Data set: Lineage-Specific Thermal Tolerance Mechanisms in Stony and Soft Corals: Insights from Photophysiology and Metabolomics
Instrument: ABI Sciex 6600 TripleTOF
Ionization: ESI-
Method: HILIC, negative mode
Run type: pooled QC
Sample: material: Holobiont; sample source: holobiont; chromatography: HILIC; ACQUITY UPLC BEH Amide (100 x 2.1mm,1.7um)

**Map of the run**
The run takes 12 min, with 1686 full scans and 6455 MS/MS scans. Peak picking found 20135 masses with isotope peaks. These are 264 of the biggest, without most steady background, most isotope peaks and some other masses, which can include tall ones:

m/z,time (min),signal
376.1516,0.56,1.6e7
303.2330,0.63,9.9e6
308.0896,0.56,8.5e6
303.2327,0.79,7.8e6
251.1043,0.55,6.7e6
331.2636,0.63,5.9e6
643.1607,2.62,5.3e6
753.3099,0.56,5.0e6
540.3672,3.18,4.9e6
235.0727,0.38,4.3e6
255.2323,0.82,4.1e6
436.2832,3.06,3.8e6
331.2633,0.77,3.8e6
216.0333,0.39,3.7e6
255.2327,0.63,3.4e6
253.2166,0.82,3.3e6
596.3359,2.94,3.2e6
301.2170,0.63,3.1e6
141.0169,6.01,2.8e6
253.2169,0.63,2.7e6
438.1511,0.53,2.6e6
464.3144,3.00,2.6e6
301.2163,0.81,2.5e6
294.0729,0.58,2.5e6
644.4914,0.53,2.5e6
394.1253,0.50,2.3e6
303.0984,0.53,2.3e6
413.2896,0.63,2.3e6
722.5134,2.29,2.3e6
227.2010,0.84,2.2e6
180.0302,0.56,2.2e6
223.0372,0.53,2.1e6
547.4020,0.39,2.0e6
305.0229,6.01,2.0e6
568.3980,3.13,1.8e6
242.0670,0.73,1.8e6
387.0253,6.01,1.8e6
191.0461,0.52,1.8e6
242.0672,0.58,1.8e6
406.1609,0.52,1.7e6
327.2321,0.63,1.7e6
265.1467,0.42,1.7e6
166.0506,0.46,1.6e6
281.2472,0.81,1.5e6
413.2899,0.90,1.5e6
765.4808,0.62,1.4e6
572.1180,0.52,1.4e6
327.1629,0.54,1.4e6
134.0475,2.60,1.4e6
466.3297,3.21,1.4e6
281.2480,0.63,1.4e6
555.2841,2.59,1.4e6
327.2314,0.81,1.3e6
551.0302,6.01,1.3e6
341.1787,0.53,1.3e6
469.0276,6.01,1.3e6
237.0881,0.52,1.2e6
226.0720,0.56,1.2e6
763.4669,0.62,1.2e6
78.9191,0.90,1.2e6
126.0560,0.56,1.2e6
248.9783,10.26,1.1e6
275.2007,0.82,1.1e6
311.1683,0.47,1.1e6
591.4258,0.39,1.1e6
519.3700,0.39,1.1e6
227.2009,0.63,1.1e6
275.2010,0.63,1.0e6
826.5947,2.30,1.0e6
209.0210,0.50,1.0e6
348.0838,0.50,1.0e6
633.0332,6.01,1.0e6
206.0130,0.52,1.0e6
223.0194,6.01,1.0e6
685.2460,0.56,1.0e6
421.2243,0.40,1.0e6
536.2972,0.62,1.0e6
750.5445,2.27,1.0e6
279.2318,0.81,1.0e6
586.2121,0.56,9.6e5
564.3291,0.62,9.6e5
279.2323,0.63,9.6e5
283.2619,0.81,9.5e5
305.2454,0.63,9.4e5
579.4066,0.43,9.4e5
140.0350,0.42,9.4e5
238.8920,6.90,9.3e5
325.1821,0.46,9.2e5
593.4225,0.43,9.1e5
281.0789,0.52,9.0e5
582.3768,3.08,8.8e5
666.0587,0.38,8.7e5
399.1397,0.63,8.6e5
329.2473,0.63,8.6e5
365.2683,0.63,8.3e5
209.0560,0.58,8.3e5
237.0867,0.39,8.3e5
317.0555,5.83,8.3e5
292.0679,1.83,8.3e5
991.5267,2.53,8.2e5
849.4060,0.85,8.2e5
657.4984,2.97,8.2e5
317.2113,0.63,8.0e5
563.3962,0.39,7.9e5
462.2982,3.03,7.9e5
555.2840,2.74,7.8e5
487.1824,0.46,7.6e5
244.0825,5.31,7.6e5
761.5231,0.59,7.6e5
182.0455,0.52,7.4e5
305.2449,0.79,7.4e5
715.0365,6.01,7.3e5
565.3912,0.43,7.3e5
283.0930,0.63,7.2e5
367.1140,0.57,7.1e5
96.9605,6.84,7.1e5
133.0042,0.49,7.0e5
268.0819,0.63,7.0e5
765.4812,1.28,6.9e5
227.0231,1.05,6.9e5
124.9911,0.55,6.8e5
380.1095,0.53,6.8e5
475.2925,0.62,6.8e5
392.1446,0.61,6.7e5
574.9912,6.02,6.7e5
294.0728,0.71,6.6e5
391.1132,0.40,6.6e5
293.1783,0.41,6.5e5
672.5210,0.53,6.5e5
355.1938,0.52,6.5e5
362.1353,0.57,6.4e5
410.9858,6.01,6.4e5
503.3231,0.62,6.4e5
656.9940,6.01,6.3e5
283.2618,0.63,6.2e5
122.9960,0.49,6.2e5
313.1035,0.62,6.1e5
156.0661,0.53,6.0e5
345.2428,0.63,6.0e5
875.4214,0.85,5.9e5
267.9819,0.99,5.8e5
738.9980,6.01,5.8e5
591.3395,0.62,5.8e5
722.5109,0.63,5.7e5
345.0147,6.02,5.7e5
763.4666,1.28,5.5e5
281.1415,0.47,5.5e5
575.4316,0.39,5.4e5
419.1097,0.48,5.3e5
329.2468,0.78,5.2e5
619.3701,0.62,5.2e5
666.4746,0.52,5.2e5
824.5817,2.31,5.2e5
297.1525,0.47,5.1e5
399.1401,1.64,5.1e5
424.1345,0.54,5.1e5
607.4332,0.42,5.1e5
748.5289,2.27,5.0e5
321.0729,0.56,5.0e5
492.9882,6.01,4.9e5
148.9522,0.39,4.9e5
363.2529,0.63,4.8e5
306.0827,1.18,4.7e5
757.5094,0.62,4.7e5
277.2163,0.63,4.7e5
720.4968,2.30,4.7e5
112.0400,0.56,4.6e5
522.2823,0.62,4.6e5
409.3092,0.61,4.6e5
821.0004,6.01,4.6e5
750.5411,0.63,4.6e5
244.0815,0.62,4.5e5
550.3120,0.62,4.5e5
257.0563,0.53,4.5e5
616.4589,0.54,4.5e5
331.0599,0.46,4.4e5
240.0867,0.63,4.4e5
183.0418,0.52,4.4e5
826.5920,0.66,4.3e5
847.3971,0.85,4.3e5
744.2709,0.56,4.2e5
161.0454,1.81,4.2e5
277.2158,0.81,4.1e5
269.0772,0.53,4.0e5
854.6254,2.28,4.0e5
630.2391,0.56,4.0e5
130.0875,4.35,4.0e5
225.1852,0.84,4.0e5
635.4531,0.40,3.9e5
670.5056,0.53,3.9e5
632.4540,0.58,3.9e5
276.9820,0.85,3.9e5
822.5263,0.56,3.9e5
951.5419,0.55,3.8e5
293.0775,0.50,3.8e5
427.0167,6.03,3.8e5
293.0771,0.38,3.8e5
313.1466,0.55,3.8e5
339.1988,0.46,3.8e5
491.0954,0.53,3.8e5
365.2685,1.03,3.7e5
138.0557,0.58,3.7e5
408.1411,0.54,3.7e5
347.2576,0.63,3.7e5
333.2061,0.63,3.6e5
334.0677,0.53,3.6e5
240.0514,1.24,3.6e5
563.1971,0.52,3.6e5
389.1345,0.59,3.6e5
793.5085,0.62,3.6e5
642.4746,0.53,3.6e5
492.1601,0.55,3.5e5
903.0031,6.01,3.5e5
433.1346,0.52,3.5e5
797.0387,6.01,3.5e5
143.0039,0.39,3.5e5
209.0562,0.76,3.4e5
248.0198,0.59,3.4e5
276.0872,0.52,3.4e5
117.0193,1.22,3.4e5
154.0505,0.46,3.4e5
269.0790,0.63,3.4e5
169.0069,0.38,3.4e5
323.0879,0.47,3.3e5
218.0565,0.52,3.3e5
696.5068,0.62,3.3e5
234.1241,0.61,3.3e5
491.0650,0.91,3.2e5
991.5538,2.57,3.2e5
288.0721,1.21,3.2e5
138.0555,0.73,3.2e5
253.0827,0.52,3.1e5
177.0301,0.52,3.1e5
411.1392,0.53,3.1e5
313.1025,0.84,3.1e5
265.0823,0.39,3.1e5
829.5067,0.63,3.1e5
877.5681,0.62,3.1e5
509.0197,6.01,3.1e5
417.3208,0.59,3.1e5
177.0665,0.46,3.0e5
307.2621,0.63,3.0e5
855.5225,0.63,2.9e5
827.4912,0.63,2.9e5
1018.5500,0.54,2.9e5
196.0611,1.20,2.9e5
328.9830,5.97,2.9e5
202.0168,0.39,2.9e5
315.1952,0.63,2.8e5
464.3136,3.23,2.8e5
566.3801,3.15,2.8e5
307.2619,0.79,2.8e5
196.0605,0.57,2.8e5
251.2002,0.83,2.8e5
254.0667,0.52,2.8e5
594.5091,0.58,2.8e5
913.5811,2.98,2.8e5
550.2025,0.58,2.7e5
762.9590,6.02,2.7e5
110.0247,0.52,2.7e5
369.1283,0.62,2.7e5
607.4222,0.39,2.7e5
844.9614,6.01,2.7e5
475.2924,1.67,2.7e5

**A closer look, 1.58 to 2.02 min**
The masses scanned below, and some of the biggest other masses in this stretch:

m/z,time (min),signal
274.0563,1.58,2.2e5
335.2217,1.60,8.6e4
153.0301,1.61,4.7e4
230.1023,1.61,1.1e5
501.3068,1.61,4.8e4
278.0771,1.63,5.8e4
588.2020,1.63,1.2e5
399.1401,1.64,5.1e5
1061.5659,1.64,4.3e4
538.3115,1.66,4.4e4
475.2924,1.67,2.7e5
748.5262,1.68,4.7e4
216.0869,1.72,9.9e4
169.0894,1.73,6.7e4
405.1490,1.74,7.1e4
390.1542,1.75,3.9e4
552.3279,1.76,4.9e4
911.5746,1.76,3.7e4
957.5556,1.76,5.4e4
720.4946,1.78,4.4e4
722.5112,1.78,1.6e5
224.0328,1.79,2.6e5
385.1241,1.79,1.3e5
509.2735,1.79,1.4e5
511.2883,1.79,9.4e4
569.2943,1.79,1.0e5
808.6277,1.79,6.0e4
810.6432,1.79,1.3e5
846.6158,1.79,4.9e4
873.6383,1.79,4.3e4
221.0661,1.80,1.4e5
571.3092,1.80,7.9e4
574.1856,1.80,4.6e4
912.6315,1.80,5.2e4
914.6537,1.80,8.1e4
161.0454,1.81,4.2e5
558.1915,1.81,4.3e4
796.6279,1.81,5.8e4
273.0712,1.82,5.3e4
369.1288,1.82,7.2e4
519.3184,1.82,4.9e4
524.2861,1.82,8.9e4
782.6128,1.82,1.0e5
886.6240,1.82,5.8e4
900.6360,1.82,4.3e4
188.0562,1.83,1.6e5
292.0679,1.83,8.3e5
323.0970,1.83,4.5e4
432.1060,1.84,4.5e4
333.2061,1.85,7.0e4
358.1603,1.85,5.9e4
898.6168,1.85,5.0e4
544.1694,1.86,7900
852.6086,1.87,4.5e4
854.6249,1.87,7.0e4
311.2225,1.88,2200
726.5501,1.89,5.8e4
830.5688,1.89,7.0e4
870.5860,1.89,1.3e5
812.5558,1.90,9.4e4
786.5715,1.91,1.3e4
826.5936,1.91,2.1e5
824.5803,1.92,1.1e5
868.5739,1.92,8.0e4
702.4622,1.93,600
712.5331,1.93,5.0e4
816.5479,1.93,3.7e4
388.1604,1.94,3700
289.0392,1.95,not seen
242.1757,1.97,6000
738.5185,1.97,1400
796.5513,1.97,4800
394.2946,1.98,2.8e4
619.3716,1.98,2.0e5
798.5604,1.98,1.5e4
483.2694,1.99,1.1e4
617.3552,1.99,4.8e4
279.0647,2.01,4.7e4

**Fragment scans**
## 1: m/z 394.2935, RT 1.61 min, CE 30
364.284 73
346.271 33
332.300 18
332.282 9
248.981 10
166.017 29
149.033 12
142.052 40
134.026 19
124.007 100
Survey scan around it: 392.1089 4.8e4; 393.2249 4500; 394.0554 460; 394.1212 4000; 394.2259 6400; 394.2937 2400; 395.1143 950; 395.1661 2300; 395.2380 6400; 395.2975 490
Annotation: Ion formula probably C23H40NO4-. A better scan would help confirm this. The spectrum may be mixed.

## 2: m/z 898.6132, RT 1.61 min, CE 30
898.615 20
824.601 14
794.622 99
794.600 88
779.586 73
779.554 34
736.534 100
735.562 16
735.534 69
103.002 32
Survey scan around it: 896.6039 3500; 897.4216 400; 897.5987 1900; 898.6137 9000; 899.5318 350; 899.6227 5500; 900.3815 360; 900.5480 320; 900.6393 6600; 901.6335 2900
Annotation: Ion formula probably C49H89NO11P-. Another ion of the same compound would help confirm this.

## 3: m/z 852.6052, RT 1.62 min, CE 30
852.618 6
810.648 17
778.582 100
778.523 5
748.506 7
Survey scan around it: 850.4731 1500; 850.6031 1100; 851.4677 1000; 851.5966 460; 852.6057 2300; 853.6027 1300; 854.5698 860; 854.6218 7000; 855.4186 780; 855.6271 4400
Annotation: Ion formula probably C48H87NO9P-. A better scan would help confirm this.

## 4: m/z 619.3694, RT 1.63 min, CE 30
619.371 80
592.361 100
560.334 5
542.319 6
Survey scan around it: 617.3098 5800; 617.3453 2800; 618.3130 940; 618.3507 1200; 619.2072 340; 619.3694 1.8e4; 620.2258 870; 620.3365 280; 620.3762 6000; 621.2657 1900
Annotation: Mass differences fit HCN to 592.361. Formula candidates: C32H51N4O8- 0.09.

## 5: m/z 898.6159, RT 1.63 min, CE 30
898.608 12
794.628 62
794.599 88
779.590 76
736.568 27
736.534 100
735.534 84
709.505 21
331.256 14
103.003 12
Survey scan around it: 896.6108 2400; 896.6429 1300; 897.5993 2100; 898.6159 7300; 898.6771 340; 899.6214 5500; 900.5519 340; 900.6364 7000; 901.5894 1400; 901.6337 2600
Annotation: Ion formula probably C49H89NO11P-. Another ion of the same compound would help confirm this. Confidence 0.59.
Peak formulas, by exact mass:
- 898.608: C49H89NO11P- (precursor)
- 794.599: C49H80NO7-
- 736.568: C43H79NO6P-
- 735.534: C43H76O7P-
- 709.505: C37H74O10P-
- 103.003: C3H3O4-

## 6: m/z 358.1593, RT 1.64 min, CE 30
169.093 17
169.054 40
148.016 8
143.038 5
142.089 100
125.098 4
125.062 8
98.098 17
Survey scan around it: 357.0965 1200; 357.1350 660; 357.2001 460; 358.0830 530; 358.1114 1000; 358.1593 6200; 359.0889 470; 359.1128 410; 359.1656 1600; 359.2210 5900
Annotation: By mass alone: 125.062 C7H9O2-, 98.098 C6H12N-.

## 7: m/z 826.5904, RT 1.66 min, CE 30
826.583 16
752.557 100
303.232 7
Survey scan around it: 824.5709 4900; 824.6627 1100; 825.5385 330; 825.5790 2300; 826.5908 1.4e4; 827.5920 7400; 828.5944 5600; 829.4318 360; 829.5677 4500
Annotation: Ion formula C46H85NO9P-; adduct and structure open. Confidence 0.98.
Peak formulas, by exact mass:
- 752.557: C43H79NO7P- loss of C3H6O2
- 303.232: C20H31O2-

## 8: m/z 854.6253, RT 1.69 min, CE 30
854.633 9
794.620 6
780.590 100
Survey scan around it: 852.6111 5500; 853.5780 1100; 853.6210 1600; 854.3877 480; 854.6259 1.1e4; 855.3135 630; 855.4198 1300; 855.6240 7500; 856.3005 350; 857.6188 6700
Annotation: Ion formula C48H89NO9P-; adduct and structure open. Confidence 0.94.
Peak formulas, by exact mass:
- 854.633: C48H89NO9P- (precursor)
- 780.590: C45H83NO7P- loss of C3H6O2

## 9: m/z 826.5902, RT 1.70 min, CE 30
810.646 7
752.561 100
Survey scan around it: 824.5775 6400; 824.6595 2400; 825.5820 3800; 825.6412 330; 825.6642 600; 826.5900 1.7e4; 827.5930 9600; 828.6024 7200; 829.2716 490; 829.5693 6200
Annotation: Ion formula C46H85NO9P-; adduct and structure open. Confidence 0.92.
Peak formulas, by exact mass:
- 752.561: C43H79NO7P- loss of C3H6O2

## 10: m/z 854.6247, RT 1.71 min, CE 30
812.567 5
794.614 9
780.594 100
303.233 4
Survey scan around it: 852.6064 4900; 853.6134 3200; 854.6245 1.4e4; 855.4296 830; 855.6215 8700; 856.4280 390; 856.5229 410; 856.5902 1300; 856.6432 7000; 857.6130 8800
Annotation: Ion formula C48H89NO9P-; adduct and structure open. Confidence 0.94.
Peak formulas, by exact mass:
- 303.233: C20H31O2-

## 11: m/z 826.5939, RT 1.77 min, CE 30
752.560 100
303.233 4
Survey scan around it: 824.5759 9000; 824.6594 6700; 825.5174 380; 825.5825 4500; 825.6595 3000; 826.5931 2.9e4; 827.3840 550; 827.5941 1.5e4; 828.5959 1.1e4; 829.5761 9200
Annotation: Ion formula C46H85NO9P-; adduct and structure open. Confidence 0.92.
Peak formulas, by exact mass:
- 752.560: C43H79NO7P- loss of C3H6O2
- 303.233: C20H31O2-

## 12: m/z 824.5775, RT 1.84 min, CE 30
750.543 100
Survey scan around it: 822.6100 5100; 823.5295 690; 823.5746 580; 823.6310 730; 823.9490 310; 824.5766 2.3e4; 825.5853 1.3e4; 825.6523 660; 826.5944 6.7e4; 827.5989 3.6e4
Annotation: Ion formula C46H83NO9P-; adduct and structure open. Confidence 0.99.
Peak formulas, by exact mass:
- 750.543: C43H77NO7P- loss of C3H6O2

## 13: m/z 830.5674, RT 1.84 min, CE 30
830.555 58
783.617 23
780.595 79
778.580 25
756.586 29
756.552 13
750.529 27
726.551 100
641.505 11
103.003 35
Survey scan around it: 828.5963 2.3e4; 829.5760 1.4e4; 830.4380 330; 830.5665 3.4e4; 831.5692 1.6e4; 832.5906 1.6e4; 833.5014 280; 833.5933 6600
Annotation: By mass alone: 103.003 C3H3O4-.

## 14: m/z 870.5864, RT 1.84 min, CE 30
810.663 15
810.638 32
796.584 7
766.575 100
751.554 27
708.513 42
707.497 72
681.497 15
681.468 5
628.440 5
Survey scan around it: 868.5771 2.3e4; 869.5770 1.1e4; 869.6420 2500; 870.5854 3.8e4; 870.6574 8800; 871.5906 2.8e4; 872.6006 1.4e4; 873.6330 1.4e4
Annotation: Ion formula C47H85NO11P-; adduct and structure open. Another ion of the same compound would help confirm this. Confidence 0.94.
Peak formulas, by exact mass:
- 796.584: C45H83NO8P- loss of C2H2O3
- 766.575: C44H81NO7P-
- 751.554: C40H80O10P-
- 681.468: C35H70O10P-

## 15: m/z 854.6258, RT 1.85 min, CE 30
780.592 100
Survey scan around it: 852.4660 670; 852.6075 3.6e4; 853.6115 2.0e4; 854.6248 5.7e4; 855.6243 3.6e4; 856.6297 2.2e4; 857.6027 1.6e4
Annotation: Ion C48H89NO9P-, likely [M+CH3COO]- of C46H86NO7P; structure open. Confidence 0.84.
Peak formulas, by exact mass:
- 780.592: C45H83NO7P- loss of C3H6O2

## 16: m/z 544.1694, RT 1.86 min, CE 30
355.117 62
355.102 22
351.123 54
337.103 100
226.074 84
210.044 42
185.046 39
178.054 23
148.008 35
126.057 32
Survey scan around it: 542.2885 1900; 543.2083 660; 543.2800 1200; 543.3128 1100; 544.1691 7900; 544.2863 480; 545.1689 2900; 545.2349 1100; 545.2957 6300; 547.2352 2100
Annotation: Formula candidates: C20H36NO12P2- 0.29.

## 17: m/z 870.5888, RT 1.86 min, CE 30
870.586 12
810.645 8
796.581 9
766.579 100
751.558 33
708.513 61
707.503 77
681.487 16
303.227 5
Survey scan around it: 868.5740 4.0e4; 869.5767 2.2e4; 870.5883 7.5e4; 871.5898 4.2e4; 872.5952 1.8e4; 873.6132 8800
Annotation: Ion formula C47H85NO11P-; adduct and structure open. Another ion of the same compound would help confirm this. Confidence 0.91.
Peak formulas, by exact mass:
- 870.586: C47H85NO11P- (precursor)
- 796.581: C45H83NO8P- loss of C2H2O3
- 707.503: C41H72O7P-
- 681.487: C39H70O7P-

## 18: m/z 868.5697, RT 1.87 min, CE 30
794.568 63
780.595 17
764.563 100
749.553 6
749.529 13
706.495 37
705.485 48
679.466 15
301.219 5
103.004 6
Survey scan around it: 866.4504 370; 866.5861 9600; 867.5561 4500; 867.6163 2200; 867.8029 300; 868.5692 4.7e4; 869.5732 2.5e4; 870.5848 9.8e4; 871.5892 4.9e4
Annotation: Ion formula probably C45H81F3NO11-. Another ion of the same compound would help confirm this. Confidence 0.50.
Peak formulas, by exact mass:
- 780.595: C43H81F3NO7- loss of C2O4
- 103.004: C3H3O4-

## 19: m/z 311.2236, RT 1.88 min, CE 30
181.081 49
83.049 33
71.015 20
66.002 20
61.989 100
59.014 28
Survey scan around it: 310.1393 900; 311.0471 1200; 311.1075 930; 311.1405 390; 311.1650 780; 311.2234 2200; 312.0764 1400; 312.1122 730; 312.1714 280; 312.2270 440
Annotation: By mass alone: 71.015 C3H3O2-, 59.014 C2H3O2-. The spectrum may be mixed.

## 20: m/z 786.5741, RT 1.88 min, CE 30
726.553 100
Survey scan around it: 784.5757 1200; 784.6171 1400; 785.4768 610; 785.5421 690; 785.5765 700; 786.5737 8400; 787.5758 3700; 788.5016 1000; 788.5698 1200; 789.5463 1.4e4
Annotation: Ion formula probably C43H80NO11-. Confidence 0.82.
Peak formulas, by exact mass:
- 726.553: C41H76NO9- loss of C2H4O2

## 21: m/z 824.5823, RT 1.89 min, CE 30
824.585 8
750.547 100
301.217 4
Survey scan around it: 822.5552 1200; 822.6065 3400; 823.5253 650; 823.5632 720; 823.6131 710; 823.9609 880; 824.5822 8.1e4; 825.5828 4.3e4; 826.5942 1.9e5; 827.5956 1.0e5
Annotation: A weak lead: PC O-36:5, C44H80NO7P, [M+CH3COO]-. Confidence 0.57.
Peak formulas, by exact mass:
- 824.585: C46H83NO9P- (precursor)
- 301.217: C20H29O2-

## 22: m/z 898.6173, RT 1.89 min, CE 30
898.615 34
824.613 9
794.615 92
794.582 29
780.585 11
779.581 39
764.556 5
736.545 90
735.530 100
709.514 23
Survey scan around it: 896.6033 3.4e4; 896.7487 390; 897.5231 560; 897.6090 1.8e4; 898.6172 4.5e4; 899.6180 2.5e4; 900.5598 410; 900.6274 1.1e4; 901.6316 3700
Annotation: Ion formula probably C49H89NO11P-. Another ion of the same compound would help confirm this. Confidence 0.78.
Peak formulas, by exact mass:
- 898.615: C49H89NO11P- (precursor)
- 824.613: C47H87NO8P- loss of C2H2O3
- 779.581: C42H84O10P-
- 764.556: C44H79NO7P-
- 735.530: C43H76O7P-
- 709.514: C41H74O7P-

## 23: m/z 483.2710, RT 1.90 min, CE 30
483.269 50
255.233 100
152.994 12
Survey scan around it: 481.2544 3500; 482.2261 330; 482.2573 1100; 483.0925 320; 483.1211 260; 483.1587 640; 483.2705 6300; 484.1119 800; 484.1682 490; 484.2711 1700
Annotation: A weak lead: LPG 16:0, C22H45O9P, [M-H]-. Confidence 0.65.
Peak formulas, by exact mass:
- 483.269: C22H44O9P- (precursor)
- 255.233: C16H31O2-
- 152.994: C3H6O5P-

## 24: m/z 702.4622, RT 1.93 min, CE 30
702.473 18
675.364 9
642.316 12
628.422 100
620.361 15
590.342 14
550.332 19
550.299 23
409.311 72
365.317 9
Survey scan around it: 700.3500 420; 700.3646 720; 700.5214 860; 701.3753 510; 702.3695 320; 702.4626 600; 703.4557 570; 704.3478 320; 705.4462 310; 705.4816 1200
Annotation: Ion formula probably C40H64NO9-. A better scan would help confirm this. Confidence 0.69. The spectrum may be mixed.
Peak formulas, by exact mass:
- 628.422: C37H58NO7- loss of C3H6O2
- 550.299: C29H44NO9-
- 409.311: C28H41O2-
Ranked candidates for C38H61NO7 [M+CH3COO]-:
- CCC=CCC=CCC=CCC=CCC=CCC=CCC=CCCCCCC(=O)OCC(O)COC(OCC[N+](C)(C)C)C(=O)[O-]: 30%
- other: 70%

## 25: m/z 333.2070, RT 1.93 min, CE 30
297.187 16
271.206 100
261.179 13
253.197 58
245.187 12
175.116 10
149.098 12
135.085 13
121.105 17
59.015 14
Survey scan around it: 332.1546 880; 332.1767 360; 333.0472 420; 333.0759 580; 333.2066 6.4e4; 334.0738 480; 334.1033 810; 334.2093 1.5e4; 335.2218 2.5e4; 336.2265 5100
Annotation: Ion C20H29O4-, likely [M-H]- of C20H30O4; structure open. Confidence 0.84.
Peak formulas, by exact mass:
- 297.187: C20H25O2- loss of 2 H2O
- 271.206: C19H27O- loss of CH2O3
- 253.197: C19H25- loss of CH4O4
- 149.098: C10H13O-

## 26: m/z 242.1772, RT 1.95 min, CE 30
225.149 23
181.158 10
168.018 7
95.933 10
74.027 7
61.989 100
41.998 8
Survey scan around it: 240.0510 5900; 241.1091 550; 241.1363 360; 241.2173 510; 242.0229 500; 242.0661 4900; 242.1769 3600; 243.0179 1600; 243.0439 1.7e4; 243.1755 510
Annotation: Ion formula C13H24NO3-; adduct and structure open. Confidence 0.98.
Peak formulas, by exact mass:
- 225.149: C13H21O3- loss of NH3
- 181.158: C12H21O- loss of CH3NO2
- 41.998: CNO-

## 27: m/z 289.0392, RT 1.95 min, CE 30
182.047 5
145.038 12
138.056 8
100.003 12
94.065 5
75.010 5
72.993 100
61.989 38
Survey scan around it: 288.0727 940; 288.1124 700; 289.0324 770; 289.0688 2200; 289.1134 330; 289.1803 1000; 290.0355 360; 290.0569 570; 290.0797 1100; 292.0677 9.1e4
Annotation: By mass alone: 100.003 C3H2NO3-, 75.010 C2H3O3-, 72.993 C2HO3-.

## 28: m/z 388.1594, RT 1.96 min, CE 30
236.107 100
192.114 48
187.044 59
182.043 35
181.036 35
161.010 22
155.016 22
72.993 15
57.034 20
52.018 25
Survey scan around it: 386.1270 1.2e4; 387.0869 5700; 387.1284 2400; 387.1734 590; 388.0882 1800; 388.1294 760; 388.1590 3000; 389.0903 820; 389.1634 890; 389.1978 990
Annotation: Formula candidates: C17H26NO9- 0.62. The first would be C17H27NO9 as [M-H]-. If C17H26NO9-: peaks explained: 236.107 C16H14NO-, 181.036 C5H9O7-, 161.010 C5H5O6-, 72.993 C2HO3-, 57.034 C3H5O-, 52.018 C3H2N-. The spectrum may be mixed.

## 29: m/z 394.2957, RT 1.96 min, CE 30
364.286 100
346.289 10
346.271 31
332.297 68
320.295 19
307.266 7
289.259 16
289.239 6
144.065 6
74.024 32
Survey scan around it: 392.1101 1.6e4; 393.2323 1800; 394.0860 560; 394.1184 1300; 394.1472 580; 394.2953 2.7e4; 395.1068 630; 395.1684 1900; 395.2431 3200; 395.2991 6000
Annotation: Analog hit: FA 18:1 amide of serine | [M-H]- | delta +26.0157 | +C2H2. So [M-H]- of C23H41NO4. Reads as C2H2 more (two carbons and a double bond).
Peak formulas, by exact mass:
- 364.286: C22H38NO3- loss of CH2O
- 332.297: C22H38NO- loss of CH2O3
- 320.295: C21H38NO- loss of C2H2O3
- 307.266: C20H35O2- loss of C3H5NO2
- 74.024: C2H4NO2-

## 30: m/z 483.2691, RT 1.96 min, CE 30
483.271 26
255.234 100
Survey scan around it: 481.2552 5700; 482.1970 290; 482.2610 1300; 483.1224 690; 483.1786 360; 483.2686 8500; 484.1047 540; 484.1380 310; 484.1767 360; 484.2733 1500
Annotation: [M-H]- of LPG 16:0, C22H45O9P (rule-based lipid annotation). Branching and the place of the chain on the backbone are not determined.
Peak formulas, by exact mass:
- 483.271: C22H44O9P- (precursor)
- 255.234: C16H31O2-

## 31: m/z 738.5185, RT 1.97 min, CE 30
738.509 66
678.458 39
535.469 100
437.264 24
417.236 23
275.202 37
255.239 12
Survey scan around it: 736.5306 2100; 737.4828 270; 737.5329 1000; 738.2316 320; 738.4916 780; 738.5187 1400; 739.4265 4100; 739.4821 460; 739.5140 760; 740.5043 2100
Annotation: Ion formula probably C42H75NO7P-. The spectrum may be mixed.

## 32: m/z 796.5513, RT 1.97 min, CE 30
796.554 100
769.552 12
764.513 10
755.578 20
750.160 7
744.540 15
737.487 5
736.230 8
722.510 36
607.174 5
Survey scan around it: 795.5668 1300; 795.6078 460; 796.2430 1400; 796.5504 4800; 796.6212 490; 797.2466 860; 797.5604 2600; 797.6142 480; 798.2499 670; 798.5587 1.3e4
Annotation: Ion formula probably C44H79NO9P-. Another ion of the same compound would help confirm this.

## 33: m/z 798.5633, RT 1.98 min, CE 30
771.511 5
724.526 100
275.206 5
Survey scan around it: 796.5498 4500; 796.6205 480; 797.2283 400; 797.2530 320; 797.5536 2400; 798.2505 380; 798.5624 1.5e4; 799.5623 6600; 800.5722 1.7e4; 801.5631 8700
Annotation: Ion formula C44H81NO9P-; adduct and structure open. Confidence 0.97.
Peak formulas, by exact mass:
- 724.526: C41H75NO7P- loss of C3H6O2

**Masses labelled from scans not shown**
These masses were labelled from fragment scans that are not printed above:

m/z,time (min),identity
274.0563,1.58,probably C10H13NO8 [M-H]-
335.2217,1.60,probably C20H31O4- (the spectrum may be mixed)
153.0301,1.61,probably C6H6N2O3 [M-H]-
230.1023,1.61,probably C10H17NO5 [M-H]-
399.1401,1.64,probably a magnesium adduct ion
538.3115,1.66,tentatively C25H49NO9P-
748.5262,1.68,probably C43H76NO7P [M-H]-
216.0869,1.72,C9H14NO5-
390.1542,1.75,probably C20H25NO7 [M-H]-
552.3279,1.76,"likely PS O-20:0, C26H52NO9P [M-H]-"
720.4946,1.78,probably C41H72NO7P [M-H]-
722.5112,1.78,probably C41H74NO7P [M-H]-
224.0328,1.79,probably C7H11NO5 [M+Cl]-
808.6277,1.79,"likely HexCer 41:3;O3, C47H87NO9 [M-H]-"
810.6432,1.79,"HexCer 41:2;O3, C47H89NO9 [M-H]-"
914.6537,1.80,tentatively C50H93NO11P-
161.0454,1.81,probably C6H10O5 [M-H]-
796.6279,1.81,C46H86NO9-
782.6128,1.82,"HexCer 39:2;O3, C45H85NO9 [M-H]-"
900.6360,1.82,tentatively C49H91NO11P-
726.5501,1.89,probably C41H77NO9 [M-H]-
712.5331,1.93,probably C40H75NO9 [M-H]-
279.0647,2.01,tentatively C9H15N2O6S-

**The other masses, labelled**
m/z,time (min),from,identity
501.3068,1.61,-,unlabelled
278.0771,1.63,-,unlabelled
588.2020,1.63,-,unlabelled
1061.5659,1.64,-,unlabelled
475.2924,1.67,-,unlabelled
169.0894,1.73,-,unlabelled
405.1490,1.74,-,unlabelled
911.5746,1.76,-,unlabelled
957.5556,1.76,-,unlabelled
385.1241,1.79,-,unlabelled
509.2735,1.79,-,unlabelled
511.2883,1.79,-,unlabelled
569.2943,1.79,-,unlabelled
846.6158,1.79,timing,probably [M+Cl]- of the molecule that gives 810.6432 (HexCer 41:2;O3)
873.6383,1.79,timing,probably [M+NO3]- of the molecule that gives 810.6432 (HexCer 41:2;O3)
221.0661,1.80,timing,probably [M+CH3COO]- of the molecule that gives 161.0454 (C6H10O5)
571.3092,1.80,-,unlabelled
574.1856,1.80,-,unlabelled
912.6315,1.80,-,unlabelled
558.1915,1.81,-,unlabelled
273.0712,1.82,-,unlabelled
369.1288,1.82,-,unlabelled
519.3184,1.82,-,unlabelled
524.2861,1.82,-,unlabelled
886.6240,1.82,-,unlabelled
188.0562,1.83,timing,probably [M-H]- of the molecule that gives 224.0328 (C7H11NO5)
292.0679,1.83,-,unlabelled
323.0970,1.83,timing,probably [2M-H]- of the molecule that gives 161.0454 (C6H10O5)
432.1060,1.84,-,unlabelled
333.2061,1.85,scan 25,probably C20H30O4 [M-H]-
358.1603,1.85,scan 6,unlabelled
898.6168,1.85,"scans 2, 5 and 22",tentatively C49H89NO11P-
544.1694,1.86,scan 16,unlabelled
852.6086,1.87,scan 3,tentatively C48H87NO9P-
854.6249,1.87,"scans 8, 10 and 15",probably C46H86NO7P [M+CH3COO]-
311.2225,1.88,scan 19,unlabelled
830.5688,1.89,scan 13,unlabelled
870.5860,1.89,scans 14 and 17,probably C47H85NO11P-
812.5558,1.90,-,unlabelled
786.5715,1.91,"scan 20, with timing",probably [M+CH3COO]- of the molecule that gives 726.5501 (C41H77NO9)
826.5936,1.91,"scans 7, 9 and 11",C46H85NO9P-
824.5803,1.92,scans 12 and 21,"tentatively PC O-36:5, C44H80NO7P [M+CH3COO]-"
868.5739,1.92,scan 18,tentatively C45H81F3NO11-
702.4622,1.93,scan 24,tentatively C40H64NO9- (the spectrum may be mixed)
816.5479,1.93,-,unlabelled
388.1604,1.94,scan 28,unlabelled
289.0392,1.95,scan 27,unlabelled
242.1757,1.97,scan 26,C13H24NO3-
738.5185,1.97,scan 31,perhaps an isotope peak of C42H75NO7P-
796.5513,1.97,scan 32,tentatively C44H79NO9P-
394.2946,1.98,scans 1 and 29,probably C23H41NO4 [M-H]-
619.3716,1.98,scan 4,unlabelled
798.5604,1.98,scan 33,C44H81NO9P-
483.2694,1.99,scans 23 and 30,"LPG 16:0, C22H45O9P [M-H]-"
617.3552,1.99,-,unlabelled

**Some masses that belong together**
- At 1.79 min, 3 masses probably come from one molecule, HexCer 41:2;O3 (C47H89NO9): 810.6432 [M-H]-, 846.6158 [M+Cl]- and 873.6383 [M+NO3]-.
- At 1.79 min, 2 masses probably come from one molecule, C7H11NO5: 224.0328 [M+Cl]- and 188.0562 [M-H]-.
- At 1.81 min, 3 masses probably come from one molecule, C6H10O5: 161.0454 [M-H]-, 221.0661 [M+CH3COO]- and 323.0970 [2M-H]-.
- At 1.89 min, 2 masses probably come from one molecule, C41H77NO9: 726.5501 [M-H]- and 786.5715 [M+CH3COO]-.